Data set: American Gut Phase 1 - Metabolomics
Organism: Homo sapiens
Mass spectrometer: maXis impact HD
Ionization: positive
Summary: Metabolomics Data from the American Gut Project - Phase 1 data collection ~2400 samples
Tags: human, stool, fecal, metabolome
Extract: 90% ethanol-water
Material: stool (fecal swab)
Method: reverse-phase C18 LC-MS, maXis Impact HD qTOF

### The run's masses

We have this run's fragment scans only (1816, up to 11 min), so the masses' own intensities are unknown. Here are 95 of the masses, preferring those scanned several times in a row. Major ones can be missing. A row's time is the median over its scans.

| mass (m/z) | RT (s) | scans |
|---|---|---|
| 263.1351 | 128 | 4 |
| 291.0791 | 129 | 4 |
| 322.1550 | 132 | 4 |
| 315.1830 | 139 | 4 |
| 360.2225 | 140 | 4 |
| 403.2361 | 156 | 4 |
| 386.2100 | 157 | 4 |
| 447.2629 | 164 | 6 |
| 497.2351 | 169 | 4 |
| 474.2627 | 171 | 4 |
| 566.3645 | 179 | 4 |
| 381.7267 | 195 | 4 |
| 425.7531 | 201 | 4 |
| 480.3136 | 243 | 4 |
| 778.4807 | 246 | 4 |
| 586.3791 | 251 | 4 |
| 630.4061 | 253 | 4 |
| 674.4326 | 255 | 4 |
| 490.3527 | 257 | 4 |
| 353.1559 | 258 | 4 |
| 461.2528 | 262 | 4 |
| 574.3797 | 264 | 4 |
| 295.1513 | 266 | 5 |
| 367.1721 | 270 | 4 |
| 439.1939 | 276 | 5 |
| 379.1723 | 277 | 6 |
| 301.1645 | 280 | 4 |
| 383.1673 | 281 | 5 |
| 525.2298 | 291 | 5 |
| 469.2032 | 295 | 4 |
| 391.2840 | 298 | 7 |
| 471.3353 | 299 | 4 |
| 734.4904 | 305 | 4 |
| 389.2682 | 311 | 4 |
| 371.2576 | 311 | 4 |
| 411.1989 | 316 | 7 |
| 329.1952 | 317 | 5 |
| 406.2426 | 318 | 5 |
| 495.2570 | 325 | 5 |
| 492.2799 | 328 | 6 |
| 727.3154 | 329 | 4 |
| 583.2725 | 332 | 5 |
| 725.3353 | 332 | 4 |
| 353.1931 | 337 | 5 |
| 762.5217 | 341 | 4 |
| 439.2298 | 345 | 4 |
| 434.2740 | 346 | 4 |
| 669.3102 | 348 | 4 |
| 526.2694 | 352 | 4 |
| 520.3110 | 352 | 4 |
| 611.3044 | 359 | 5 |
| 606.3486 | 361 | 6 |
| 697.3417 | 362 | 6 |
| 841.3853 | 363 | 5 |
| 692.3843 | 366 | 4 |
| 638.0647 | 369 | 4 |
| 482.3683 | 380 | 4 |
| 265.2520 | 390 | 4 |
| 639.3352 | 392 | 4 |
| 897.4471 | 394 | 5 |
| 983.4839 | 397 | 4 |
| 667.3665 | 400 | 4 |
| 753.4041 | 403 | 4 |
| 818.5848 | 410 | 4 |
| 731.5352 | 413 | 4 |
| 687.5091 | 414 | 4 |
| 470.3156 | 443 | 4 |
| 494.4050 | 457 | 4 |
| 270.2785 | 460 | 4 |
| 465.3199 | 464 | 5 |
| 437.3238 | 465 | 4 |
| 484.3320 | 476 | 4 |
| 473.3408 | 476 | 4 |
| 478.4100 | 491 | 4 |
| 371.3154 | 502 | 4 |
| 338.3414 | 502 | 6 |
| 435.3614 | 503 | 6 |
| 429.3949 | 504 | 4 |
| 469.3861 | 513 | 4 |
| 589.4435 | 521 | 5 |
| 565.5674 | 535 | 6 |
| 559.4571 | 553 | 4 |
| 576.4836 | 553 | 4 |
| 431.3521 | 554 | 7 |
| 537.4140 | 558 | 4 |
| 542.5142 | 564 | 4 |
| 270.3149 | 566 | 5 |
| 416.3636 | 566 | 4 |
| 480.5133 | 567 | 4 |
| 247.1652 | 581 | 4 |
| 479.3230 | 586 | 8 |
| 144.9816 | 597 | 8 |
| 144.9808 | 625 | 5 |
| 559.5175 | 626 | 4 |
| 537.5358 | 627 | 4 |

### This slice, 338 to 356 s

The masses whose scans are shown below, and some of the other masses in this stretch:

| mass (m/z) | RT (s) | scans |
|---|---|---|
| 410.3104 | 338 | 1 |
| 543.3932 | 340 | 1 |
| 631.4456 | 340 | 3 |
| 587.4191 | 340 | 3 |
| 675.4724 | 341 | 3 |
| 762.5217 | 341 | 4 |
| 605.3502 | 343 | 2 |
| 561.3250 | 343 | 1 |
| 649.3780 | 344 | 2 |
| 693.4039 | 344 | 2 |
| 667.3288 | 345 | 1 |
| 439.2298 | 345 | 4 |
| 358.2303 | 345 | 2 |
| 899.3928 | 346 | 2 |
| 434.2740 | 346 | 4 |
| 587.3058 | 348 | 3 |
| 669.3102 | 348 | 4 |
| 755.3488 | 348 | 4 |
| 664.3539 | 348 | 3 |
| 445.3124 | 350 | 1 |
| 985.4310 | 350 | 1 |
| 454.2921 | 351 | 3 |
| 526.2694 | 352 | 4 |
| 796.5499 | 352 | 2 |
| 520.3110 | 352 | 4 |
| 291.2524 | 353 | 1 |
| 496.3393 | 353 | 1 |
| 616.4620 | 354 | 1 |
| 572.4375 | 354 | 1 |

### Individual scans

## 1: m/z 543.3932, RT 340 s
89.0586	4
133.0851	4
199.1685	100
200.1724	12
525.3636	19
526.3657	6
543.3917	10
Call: Tentative formulas, best first: C31H51N4O4+ 0.09.

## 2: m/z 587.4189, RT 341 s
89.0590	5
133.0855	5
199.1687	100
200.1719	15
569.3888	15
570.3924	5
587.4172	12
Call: Tentative formulas, best first: C38H55N2O3+ 0.19.

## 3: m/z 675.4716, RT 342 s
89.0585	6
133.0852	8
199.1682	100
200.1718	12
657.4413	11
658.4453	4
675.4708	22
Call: Tentatively CCCCCCCCCC(=O)OCCOCCOCCOCCOCCOCCOCCOCCOCCOCCOCCO (C32H64O13, [M+NH4]+). What was isolated is the M+1 isotope of that ion.

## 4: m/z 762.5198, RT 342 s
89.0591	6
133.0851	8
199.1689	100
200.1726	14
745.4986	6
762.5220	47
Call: [M+NH4]+ of C36H72O15, probably CCCCCCCCCC(=O)OCCOCCOCCOCCOCCOCCOCCOCCOCCOCCOCCOCCOCCO. Class: Fatty Acyls.
Peaks: 762.5220 C36H76NO15+ (precursor); 199.1689 C12H23O2+ from *CCOC(=O)CCCCCCCCC; 133.0851 C6H13O3+ from *CCOCCOCCO; 89.0591 C4H9O2+ from *CCOCCO
Structure candidates for C36H72O15 [M+NH4]+, most likely first: CCCCCCCCCC(=O)OCCOCCOCCOCCOCCOCCOCCOCCOCCOCCOCCOCCOCCO (73%); none of these (27%)

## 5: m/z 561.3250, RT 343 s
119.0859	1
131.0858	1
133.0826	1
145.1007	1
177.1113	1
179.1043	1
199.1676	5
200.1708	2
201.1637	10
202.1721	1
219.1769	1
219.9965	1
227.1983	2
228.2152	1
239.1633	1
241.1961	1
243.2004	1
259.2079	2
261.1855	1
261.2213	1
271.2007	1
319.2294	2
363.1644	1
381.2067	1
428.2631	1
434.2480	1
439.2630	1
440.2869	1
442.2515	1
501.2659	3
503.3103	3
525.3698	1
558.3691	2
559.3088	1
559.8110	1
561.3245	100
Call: Tentatively CCCCCCCCCC(=O)OCCOCCOCCOCCOCCOCCOCCOCC(=O)O (C26H50O11, [M+Na]+). A better scan would help confirm this.
Peaks: 561.3245 C26H50NaO11+ (precursor); 501.2659 C23H42NaO10+ loss of C3H8O; 439.2630 C22H40NaO7+; 363.1644 C16H27O9+; 261.2213 C18H29O+; 261.1855 C17H25O2+; 241.1961 C18H25+; 239.1633 C14H23O3+; 201.1637 C15H21+; 199.1676 C12H23O2+; 179.1043 C9H16NaO2+; 145.1007 C11H13+; 131.0858 C10H11+; 119.0859 C9H11+
Structure candidates for C26H50O11 [M+Na]+, most likely first: CCCCCCCCCC(=O)OCCOCCOCCOCCOCCOCCOCCOCC(=O)O (63%); none of these (37%)

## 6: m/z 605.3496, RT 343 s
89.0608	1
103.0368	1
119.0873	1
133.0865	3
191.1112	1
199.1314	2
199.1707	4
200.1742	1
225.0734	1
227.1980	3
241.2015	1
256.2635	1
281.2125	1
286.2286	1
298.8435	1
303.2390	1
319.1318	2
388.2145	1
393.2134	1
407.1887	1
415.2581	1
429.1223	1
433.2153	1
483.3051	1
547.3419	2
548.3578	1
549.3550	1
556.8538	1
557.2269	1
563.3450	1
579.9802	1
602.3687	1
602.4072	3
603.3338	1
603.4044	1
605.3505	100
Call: The ion is C28H54NaO12+. A better scan would help confirm this.

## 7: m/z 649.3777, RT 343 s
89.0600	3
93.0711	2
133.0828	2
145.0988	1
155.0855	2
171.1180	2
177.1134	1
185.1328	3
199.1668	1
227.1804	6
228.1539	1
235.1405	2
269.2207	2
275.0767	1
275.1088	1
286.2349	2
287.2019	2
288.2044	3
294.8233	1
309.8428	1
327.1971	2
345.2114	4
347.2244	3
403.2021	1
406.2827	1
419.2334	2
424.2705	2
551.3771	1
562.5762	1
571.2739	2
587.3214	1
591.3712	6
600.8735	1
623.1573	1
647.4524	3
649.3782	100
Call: Best ion formula, uncertain: C30H58NaO13+. A better scan would help confirm this.

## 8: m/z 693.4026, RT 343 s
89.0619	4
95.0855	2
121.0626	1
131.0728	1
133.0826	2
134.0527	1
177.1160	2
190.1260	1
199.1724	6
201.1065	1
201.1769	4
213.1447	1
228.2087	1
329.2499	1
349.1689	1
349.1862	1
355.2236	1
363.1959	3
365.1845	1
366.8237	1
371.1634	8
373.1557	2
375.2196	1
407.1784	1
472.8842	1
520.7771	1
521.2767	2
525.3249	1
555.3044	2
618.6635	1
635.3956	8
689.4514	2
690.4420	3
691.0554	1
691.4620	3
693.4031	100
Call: Best ion formula, uncertain: C32H62NaO14+. Another ion of the same compound would help confirm this.

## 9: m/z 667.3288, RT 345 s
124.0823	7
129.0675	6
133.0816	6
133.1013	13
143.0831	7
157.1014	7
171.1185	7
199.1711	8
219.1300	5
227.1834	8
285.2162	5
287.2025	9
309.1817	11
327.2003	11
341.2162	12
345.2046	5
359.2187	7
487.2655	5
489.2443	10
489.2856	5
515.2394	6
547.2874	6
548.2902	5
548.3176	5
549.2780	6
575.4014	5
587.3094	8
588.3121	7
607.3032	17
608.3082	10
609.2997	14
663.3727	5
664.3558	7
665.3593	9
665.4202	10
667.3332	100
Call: Best ion formula, uncertain: C32H52NaO13+. A better scan would help confirm this.

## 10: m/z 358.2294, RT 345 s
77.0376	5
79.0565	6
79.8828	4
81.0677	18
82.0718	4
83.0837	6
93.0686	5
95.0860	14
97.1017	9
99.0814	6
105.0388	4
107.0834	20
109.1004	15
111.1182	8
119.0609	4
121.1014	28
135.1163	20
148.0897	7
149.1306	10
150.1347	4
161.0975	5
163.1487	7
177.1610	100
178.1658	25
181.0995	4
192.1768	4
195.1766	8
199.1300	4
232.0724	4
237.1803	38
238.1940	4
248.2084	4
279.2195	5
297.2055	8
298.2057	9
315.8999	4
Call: Low-mass fragments fit 163.1487 C12H19+, 135.1163 C10H15+, 121.1014 C9H13+, 109.1004 C8H13+, 97.1017 C7H13+, 95.0860 C7H11+.

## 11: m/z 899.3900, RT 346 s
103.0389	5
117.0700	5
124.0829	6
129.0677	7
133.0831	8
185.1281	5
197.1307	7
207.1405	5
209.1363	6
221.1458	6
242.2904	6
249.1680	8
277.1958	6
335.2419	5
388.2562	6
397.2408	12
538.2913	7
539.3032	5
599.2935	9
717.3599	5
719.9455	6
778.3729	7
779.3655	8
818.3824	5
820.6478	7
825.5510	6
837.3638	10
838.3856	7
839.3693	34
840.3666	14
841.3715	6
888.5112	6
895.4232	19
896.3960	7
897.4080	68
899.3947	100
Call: Precursor loses C2H4O2 to 839.3693. Low-mass fragments fit 117.0700 C9H9+, 103.0389 C4H7O3+.

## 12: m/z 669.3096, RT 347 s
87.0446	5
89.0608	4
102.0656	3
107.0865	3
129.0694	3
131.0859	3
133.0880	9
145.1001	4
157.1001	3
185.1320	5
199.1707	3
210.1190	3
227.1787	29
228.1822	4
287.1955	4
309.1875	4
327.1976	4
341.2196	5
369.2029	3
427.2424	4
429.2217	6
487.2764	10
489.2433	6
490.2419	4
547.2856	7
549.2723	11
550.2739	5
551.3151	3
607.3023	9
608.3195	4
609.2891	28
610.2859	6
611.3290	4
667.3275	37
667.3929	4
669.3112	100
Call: Best ion formula, uncertain: C31H50NaO14+.
Peaks: 669.3112 C31H50NaO14+ (precursor); 551.3151 C28H48NaO9+; 547.2856 C28H44NaO9+; 490.2419 C23H38O11+•; 489.2433 C25H38NaO8+; 487.2764 C21H43O12+; 429.2217 C23H34NaO6+; 427.2424 C24H36NaO5+; 369.2029 C21H30NaO4+; 227.1787 C17H23+; 185.1320 C14H17+; 157.1001 C12H13+; 145.1001 C11H13+; 131.0859 C10H11+; 129.0694 C10H9+; 87.0446 C4H7O2+

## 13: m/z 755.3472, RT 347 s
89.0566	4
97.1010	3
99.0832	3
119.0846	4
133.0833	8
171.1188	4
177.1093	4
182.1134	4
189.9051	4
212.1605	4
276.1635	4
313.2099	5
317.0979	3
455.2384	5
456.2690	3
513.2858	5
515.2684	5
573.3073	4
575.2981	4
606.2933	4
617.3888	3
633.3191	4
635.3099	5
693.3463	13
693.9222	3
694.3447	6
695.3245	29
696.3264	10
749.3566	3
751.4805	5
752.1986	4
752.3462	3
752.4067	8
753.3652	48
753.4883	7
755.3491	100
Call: Best ion formula, uncertain: C35H56NaO16+. Another ion of the same compound would help confirm this.

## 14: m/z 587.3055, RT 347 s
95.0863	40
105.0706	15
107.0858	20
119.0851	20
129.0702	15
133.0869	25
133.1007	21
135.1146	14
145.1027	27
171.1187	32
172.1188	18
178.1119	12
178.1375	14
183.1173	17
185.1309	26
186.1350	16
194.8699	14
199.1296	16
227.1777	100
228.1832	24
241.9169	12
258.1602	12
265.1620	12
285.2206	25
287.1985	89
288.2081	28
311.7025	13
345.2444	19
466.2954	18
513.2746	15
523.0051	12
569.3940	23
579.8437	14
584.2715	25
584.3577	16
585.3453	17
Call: Best ion formula, uncertain: C29H47O12+.

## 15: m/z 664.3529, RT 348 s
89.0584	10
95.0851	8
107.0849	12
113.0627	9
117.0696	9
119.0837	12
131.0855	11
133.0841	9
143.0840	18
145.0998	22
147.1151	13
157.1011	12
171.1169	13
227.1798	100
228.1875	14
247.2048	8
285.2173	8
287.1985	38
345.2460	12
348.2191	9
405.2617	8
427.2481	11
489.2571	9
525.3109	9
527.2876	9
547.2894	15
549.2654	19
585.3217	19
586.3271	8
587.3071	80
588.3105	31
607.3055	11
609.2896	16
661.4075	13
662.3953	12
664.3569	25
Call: Best ion formula, uncertain: C31H54NO14+. Another ion of the same compound would help confirm this.
Peaks: 664.3569 C31H54NO14+ (precursor); 587.3071 C29H47O12+ loss of C2H7NO2; 549.2654 C29H41O10+; 547.2894 C30H43O9+; 405.2617 C24H37O5+; 345.2460 C25H31N+•; 287.1985 C19H27O2+; 247.2048 C17H27O+; 228.1875 C17H24+•; 227.1798 C17H23+; 171.1169 C13H15+; 157.1011 C12H13+; 131.0855 C10H11+; 117.0696 C9H9+; 107.0849 C8H11+; 95.0851 C7H11+

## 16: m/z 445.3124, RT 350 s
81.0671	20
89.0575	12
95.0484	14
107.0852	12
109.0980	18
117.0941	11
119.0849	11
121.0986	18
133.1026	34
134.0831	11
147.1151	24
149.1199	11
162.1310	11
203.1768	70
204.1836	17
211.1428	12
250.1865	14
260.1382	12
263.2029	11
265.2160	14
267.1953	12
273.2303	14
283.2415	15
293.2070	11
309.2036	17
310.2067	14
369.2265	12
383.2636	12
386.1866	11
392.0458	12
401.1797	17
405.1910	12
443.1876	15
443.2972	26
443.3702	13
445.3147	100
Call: Low-mass fragments fit 119.0849 C9H11+, 107.0852 C8H11+.

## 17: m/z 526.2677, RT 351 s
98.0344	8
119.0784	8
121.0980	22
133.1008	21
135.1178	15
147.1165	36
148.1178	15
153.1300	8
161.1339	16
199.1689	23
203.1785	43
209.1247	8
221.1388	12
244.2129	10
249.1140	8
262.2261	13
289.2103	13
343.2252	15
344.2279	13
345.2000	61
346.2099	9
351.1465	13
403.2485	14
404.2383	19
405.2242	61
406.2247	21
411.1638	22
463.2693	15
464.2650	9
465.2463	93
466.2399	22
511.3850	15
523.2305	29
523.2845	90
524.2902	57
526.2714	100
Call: Low-mass fragments fit 147.1165 C11H15+, 133.1008 C10H13+, 98.0344 C3H4N3O+.

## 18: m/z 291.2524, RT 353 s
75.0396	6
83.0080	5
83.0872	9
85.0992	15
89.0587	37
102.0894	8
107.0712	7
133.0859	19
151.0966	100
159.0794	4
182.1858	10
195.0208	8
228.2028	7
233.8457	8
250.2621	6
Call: Tentatively 2-[2-(2-decoxyethoxy)ethoxy]ethanol, CCCCCCCCCCOCCOCCOCCO or a related isomer (C16H34O4, [M+H]+). Class: Organooxygen compounds. A better scan would help confirm this.
Peaks: 151.0966 C6H15O4+

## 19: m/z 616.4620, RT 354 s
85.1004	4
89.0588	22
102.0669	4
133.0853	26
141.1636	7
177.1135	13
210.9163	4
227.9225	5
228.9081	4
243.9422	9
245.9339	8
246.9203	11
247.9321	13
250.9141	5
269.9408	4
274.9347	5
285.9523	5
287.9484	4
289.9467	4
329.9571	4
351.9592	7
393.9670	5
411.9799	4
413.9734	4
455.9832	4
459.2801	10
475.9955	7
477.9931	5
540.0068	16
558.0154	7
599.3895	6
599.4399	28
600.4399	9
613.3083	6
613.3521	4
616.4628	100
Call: Best ion formula, uncertain: C30H66NO11+.

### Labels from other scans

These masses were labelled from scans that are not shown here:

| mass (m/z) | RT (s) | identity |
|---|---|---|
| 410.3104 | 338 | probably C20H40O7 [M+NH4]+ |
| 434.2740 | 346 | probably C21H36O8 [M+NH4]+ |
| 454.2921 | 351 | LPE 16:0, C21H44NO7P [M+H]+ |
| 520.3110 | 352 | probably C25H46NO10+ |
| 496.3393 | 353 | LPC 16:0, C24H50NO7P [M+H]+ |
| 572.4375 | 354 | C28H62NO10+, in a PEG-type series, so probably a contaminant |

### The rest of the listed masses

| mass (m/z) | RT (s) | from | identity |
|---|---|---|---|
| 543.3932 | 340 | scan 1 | unknown |
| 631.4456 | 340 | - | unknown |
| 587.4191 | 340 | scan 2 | unknown |
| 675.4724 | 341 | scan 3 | perhaps an isotope peak of C32H68NO13+ |
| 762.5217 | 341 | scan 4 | likely CCCCCCCCCC(=O)OCCOCCOCCOCCOCCOCCOCCOCCOCCOCCOCCOCCOCCO, C36H72O15 [M+NH4]+, usually a lab contaminant |
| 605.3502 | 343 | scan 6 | probably C28H54NaO12+ |
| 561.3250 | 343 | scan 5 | tentatively CCCCCCCCCC(=O)OCCOCCOCCOCCOCCOCCOCCOCC(=O)O, C26H50O11 [M+Na]+, usually a lab contaminant |
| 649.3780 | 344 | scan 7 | tentatively C30H58NaO13+ |
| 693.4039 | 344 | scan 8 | tentatively C32H62NaO14+ |
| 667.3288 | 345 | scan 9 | tentatively C32H52NaO13+ |
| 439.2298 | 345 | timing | probably [M+Na]+ of the molecule that gives 434.2740 (C21H36O8) |
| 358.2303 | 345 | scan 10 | unknown |
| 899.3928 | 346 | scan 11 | unknown |
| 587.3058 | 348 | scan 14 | tentatively C29H47O12+ |
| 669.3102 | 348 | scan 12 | tentatively C31H50NaO14+ |
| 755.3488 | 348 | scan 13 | tentatively C35H56NaO16+ |
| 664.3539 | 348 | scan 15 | tentatively C31H54NO14+ |
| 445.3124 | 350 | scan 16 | unknown |
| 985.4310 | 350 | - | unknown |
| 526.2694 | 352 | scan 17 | unknown |
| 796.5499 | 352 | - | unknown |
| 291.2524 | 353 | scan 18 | tentatively 2-[2-(2-decoxyethoxy)ethoxy]ethanol or an isomer, C16H34O4 [M+H]+, usually a lab contaminant |
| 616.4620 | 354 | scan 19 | tentatively C30H66NO11+, in a PEG-type series, so probably a contaminant |

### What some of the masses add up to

- At 346 s, 2 masses probably come from one molecule, C21H36O8: 434.2740 [M+NH4]+ and 439.2298 [M+Na]+.